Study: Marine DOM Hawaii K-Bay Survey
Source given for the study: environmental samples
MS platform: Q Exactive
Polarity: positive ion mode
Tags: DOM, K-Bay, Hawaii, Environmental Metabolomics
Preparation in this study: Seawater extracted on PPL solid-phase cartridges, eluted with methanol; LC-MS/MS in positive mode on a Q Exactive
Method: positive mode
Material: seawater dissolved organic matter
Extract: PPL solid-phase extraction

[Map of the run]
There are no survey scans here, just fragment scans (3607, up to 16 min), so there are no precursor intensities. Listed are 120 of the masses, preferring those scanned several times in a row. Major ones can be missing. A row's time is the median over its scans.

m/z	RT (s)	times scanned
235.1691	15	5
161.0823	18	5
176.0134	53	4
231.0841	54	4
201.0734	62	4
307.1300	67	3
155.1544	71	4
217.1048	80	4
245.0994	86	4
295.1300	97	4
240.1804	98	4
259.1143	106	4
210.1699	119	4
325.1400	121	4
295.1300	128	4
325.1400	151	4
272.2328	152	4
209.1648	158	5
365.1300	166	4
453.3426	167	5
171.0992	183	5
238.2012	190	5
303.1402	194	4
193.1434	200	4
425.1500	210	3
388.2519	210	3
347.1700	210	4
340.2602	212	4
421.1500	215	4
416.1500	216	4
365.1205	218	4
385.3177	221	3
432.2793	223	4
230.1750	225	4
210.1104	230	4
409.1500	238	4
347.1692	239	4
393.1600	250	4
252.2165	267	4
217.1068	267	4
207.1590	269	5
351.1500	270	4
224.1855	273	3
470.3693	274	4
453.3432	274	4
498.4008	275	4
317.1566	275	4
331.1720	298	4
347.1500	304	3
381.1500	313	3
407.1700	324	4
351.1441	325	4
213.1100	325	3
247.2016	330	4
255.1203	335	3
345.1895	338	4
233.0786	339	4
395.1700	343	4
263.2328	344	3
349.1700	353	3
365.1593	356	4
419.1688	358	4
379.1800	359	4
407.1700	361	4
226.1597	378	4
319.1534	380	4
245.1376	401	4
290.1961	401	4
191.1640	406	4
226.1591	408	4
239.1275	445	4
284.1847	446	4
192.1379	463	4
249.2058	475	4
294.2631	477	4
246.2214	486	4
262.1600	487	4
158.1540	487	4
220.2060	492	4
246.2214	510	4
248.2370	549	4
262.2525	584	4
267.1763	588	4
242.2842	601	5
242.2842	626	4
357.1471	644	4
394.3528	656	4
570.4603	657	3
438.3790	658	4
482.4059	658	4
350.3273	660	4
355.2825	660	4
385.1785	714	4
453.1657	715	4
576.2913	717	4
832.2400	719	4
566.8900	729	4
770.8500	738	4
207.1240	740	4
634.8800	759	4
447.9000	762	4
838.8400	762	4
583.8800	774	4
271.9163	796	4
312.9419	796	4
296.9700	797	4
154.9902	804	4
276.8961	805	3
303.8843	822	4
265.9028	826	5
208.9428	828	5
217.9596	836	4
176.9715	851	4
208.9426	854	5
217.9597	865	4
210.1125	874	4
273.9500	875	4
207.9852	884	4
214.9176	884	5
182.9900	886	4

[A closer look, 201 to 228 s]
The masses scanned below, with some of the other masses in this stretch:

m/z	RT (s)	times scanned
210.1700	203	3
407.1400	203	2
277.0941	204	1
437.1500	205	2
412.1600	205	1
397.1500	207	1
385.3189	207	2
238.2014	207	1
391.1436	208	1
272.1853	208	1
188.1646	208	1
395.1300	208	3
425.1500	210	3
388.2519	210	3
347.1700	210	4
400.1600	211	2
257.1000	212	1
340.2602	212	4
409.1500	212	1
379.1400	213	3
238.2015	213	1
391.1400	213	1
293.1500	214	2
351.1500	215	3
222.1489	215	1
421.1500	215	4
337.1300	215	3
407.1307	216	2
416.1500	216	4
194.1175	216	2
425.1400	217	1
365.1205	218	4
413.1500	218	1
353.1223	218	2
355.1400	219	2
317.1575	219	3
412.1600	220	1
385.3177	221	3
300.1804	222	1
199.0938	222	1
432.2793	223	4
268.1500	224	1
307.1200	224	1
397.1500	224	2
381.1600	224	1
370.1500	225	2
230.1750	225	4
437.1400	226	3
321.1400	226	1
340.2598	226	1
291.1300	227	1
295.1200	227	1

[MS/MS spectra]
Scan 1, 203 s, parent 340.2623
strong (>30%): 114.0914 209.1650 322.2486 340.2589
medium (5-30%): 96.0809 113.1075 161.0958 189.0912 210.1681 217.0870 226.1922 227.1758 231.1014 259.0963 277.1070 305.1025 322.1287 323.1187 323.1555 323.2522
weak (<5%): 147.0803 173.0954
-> Ion formula probably C18H34N3O3+. (p = 0.73).
Peaks:
96.0809 C6H10N+
113.1075 C6H13N2+
114.0914 C6H12NO+
147.0803 C10H11O+
161.0958 C11H13O+
173.0954 C12H13O+
209.1650 C12H21N2O+ (C6H13NO2 lost)
226.1922 C12H24N3O+ (C6H10O2 lost)
227.1758 C12H23N2O2+ (C6H11NO lost)
322.2486 C18H32N3O2+ (H2O lost)
340.2589 precursor

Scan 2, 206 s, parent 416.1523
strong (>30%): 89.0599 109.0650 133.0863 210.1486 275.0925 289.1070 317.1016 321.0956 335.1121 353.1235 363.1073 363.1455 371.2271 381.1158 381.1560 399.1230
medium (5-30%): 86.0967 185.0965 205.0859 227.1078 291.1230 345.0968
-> Ion formula probably C18H26NO10+. This scan alone may not settle the call. (p = 0.73).
Peaks:
86.0967 C5H12N+
89.0599 C4H9O2+
109.0650 C7H9O+
133.0863 C6H13O3+
185.0965 C13H13O+
205.0859 C12H13O3+
210.1486 C12H20NO2+
227.1078 C15H15O2+
275.0925 C15H15O5+
289.1070 C16H17O5+
291.1230 C16H19O5+ (C2H7NO5 lost)
317.1016 C17H17O6+
321.0956 C16H17O7+
335.1121 C17H19O7+
345.0968 C18H17O7+
353.1235 C17H21O8+ (CH5NO2 lost)
363.1073 C18H19O8+ (2 H2O + NH3 lost)
381.1158 C18H21O9+ (H2O + NH3 lost)

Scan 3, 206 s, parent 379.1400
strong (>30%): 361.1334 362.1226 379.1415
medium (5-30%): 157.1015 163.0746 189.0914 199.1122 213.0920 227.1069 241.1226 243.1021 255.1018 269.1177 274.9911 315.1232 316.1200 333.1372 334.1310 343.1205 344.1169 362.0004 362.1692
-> Ion formula probably C19H23O8+. This scan alone may not settle the call. (p = 0.85).
Peaks:
157.1015 C12H13+
163.0746 C10H11O2+
189.0914 C12H13O2+ (C7H10O6 lost)
199.1122 C14H15O+ (C5H8O7 lost)
213.0920 C14H13O2+ (C5H10O6 lost)
227.1069 C15H15O2+ (C4H8O6 lost)
241.1226 C16H17O2+ (C3H6O6 lost)
243.1021 C15H15O3+ (C4H8O5 lost)
255.1018 C16H15O3+ (C3H8O5 lost)
269.1177 C17H17O3+ (C2H6O5 lost)
315.1232 C18H19O5+ (CH2O2 + H2O lost)
379.1415 precursor

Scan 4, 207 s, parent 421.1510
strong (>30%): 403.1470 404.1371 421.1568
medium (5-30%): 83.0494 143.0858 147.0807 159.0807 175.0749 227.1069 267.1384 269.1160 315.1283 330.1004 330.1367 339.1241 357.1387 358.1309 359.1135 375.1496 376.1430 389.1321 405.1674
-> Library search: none. Formula: undetermined. Low-mass fragments fit 143.0858 C11H11+.

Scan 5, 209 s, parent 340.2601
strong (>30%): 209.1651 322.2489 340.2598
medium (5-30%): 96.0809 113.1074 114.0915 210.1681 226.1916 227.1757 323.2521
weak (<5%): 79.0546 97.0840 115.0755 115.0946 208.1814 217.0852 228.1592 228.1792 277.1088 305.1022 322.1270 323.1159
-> [M+H]+ of C18H33N3O3, probably O=C1CCCCCNC(=O)CCCCCNC(=O)CCCCCN1. (p = 0.74).
Peaks:
96.0809 C6H10N+
113.1074 C6H13N2+
114.0915 C6H12NO+
209.1651 C12H21N2O+ (C6H13NO2 lost)
226.1916 C12H24N3O+ (C6H10O2 lost)
227.1757 C12H23N2O2+ (C6H11NO lost)
322.2489 C18H32N3O2+ (H2O lost)
340.2598 precursor
Possible structures for C18H33N3O3 [M+H]+ (probability):
O=C1CCCCCNC(=O)CCCCCNC(=O)CCCCCN1: 0.74
none of these: 0.26

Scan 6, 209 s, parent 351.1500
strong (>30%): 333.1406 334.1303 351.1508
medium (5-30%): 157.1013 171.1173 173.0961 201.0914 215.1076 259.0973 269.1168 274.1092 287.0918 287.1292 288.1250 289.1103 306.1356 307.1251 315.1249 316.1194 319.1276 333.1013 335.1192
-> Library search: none. Formula: undetermined. Neutral losses: H2O to 333.1406. Low-mass fragments fit 171.1173 C13H15+, 157.1013 C12H13+.

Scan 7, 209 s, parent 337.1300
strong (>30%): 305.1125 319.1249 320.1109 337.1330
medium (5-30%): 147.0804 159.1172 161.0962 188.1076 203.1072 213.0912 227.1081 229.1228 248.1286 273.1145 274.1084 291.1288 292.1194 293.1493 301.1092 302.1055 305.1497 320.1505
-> Reads as metal adduct ion. (p = 0.55)

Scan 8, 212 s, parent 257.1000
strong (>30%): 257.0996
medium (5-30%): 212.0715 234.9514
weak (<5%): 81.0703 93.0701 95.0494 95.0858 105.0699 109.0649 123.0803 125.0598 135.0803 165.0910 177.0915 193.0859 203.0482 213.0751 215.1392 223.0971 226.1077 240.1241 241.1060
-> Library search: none. Formula: undetermined. Low-mass fragments fit 105.0699 C8H9+, 95.0858 C7H11+, 93.0701 C7H9+, 81.0703 C6H9+.

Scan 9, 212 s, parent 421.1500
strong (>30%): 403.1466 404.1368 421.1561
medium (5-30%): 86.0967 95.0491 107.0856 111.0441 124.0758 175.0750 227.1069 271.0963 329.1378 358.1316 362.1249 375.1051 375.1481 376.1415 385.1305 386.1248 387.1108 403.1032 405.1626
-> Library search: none. Formula: undetermined. Neutral losses: 2 H2O to 385.1305. Low-mass fragments fit 107.0856 C8H11+, 86.0967 C5H12N+.

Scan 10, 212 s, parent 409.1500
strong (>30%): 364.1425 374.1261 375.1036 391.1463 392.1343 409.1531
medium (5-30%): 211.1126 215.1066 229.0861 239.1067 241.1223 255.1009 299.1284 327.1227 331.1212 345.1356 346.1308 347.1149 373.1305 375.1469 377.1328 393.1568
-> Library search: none. Formula: undetermined. Neutral losses: 2 H2O to 373.1305, CH2O2 + H2O to 345.1356, C6H12O6 to 229.0861.

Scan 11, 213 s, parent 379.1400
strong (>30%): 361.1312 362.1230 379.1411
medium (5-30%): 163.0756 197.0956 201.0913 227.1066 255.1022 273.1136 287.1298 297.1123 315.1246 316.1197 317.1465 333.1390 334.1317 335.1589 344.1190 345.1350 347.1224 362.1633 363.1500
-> Ion formula probably C19H23O8+. This scan alone may not settle the call.

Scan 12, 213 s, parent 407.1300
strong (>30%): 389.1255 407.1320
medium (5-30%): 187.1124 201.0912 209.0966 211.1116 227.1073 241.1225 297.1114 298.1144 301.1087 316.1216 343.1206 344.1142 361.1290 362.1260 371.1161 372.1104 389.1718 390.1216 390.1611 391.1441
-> Ion formula probably C18H24NaO9+. This scan alone may not settle the call.

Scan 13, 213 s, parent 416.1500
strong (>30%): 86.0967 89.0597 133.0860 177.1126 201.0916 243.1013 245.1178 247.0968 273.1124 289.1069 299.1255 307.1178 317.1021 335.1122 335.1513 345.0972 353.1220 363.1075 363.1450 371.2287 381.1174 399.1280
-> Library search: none. Formula: undetermined. Low-mass fragments fit 89.0597 C4H9O2+, 86.0967 C5H12N+.

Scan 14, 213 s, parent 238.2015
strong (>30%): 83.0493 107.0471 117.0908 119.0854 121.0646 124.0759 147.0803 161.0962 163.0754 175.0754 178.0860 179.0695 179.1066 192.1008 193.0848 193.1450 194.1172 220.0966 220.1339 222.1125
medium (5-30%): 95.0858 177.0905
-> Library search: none. Formula: undetermined. Neutral losses: C2H7N to 193.1450.

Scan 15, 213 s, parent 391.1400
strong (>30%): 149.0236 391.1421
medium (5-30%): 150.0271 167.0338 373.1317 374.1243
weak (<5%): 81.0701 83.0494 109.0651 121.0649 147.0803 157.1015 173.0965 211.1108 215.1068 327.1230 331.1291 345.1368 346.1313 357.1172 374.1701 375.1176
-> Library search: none. Formula candidates: C19H24N2O5P+ 0.15.

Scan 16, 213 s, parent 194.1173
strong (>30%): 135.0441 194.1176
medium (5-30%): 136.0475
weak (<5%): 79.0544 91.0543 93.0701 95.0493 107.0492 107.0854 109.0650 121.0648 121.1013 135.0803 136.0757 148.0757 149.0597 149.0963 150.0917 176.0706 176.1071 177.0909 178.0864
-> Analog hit: Dimoxamine | CCC(N)Cc1cc(OC)c(C)cc1OC | [M+H]+ | delta -30.0470 | -C2H6. So [M+H]+ of C11H15NO2. The scaffold is a hypothesis.
Peaks:
79.0544 C6H7+ (C5H9NO2 lost)
91.0543 C7H7+ (C4H9NO2 lost)
107.0492 C7H7O+ (C4H9NO lost)
107.0854 C8H11+ (C3H5NO2 lost)
135.0441 C8H7O2+ (C3H9N lost)
135.0803 C9H11O+ (C2H5NO lost)
177.0909 C11H13O2+ (NH3 lost)
194.1176 precursor

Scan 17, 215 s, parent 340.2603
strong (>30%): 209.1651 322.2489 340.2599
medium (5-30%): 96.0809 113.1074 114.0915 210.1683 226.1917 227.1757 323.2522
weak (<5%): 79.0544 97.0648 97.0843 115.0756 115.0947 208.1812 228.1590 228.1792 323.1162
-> [M+H]+ of C18H33N3O3, probably O=C1CCCCCNC(=O)CCCCCNC(=O)CCCCCN1. (p = 0.74).
Peaks:
96.0809 C6H10N+
113.1074 C6H13N2+
114.0915 C6H12NO+
209.1651 C12H21N2O+ (C6H13NO2 lost)
226.1917 C12H24N3O+ (C6H10O2 lost)
227.1757 C12H23N2O2+ (C6H11NO lost)
322.2489 C18H32N3O2+ (H2O lost)
340.2599 precursor
Possible structures for C18H33N3O3 [M+H]+ (probability):
O=C1CCCCCNC(=O)CCCCCNC(=O)CCCCCN1: 0.74
none of these: 0.26

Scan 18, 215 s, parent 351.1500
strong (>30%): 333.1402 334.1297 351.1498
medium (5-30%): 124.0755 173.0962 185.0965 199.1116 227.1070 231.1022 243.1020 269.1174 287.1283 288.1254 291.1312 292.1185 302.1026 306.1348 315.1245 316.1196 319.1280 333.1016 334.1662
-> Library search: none. Formula: undetermined. Neutral losses: H2O to 333.1402.

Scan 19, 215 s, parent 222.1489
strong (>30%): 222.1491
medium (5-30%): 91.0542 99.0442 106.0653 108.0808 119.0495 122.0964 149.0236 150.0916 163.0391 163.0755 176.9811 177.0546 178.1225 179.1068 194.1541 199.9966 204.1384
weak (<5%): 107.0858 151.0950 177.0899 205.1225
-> The ion is C13H20NO2+. (p = 0.98).
Peaks:
91.0542 C7H7+ (C6H13NO2 lost)
99.0442 C5H7O2+ (C8H13N lost)
106.0653 C7H8N+ (C6H12O2 lost)
107.0858 C8H11+ (C5H9NO2 lost)
108.0808 C7H10N+ (C6H10O2 lost)
119.0495 C8H7O+ (C5H13NO lost)
122.0964 C8H12N+ (C5H8O2 lost)
150.0916 C9H12NO+ (C4H8O lost)
163.0755 C10H11O2+ (C3H9N lost)
177.0899 C11H13O2+ (C2H7N lost)
178.1225 C11H16NO+ (C2H4O lost)
179.1068 C11H15O2+ (C2H5N lost)
194.1541 C12H20NO+ (CO lost)
204.1384 C13H18NO+ (H2O lost)
205.1225 C13H17O2+ (NH3 lost)
222.1491 precursor

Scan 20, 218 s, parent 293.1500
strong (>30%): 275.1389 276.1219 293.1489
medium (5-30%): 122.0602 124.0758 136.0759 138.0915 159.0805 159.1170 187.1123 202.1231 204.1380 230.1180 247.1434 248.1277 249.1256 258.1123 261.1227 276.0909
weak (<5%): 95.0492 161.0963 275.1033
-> The ion is C15H21N2O4+. (p = 1.00).
Peaks:
95.0492 C6H7O+ (C9H14N2O3 lost)
122.0602 C7H8NO+ (C8H13NO3 lost)
124.0758 C7H10NO+ (C8H11NO3 lost)
136.0759 C8H10NO+ (C7H11NO3 lost)
138.0915 C8H12NO+ (C7H9NO3 lost)
159.0805 C11H11O+ (C4H10N2O3 lost)
159.1170 C12H15+ (C3H6N2O4 lost)
161.0963 C11H13O+ (C4H8N2O3 lost)
187.1123 C13H15O+ (C2H6N2O3 lost)
202.1231 C13H16NO+ (C2H5NO3 lost)
204.1380 C13H18NO+ (C2H3NO3 lost)
230.1180 C14H16NO2+ (CH5NO2 lost)
247.1434 C14H19N2O2+ (CH2O2 lost)
248.1277 C14H18NO3+ (CH3NO lost)
258.1123 C15H16NO3+ (H2O + NH3 lost)
261.1227 C14H17N2O3+ (CH4O lost)
275.1389 C15H19N2O3+ (H2O lost)
276.1219 C15H18NO4+ (NH3 lost)
293.1489 precursor

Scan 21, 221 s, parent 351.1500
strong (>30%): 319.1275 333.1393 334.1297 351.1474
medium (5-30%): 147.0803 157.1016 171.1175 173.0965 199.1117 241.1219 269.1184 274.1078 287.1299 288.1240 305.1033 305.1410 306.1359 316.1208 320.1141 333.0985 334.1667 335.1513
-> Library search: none. Formula: undetermined. Neutral losses: H2O to 333.1393. Low-mass fragments fit 171.1175 C13H15+, 157.1016 C12H13+.

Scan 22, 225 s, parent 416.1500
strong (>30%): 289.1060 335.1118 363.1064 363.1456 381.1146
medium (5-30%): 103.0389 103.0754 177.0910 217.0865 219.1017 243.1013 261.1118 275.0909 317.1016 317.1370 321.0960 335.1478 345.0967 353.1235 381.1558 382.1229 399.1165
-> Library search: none. Formula candidates: C22H26NO5S+ 0.14. Neutral losses: H2O + NH3 to 381.1146. Low-mass fragments fit 103.0389 C4H7O3+.

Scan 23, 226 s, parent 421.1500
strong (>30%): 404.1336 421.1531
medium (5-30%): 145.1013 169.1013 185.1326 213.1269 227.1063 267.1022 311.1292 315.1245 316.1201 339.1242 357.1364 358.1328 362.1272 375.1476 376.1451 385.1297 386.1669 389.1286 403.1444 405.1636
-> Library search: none. Formula: undetermined. Neutral losses: 2 H2O to 385.1297, CH2O2 + H2O to 357.1364. Low-mass fragments fit 169.1013 C13H13+, 145.1013 C11H13+.

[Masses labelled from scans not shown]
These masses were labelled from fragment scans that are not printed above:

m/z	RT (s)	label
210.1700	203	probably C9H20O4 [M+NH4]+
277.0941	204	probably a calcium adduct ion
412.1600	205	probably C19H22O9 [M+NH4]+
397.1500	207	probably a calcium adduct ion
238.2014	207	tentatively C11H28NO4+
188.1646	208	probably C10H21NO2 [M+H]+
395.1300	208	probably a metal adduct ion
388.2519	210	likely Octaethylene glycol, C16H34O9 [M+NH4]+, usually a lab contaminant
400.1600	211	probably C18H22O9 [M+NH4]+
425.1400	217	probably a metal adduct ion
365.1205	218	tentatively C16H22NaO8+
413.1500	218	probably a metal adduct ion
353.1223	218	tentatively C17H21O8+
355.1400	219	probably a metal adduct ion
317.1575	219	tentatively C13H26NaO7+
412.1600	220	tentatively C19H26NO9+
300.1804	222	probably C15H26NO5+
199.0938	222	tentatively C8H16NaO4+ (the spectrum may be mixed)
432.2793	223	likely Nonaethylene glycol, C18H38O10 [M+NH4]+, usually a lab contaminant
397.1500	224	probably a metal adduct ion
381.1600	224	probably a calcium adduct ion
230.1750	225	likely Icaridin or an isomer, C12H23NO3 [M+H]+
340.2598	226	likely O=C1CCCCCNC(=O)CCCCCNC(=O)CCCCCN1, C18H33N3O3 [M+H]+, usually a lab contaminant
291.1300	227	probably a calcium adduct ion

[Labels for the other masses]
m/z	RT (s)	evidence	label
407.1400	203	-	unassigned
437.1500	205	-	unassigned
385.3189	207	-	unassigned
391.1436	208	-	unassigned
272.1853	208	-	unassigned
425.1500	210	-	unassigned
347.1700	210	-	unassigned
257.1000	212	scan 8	unassigned
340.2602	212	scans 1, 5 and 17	likely O=C1CCCCCNC(=O)CCCCCNC(=O)CCCCCN1, C18H33N3O3 [M+H]+, usually a lab contaminant
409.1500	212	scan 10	unassigned
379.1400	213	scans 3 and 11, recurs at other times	tentatively C19H23O8+ (perhaps background, or a peak's tail)
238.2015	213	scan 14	unassigned
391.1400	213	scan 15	unassigned
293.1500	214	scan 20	C15H21N2O4+
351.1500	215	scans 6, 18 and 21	unassigned
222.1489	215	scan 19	C13H20NO2+
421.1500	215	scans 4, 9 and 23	unassigned
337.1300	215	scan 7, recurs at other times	probably a metal adduct ion (perhaps background, or a peak's tail)
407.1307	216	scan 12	tentatively C18H24NaO9+
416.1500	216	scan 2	tentatively C18H26NO10+
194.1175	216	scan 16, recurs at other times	probably C11H15NO2 [M+H]+ (perhaps background, or a peak's tail)
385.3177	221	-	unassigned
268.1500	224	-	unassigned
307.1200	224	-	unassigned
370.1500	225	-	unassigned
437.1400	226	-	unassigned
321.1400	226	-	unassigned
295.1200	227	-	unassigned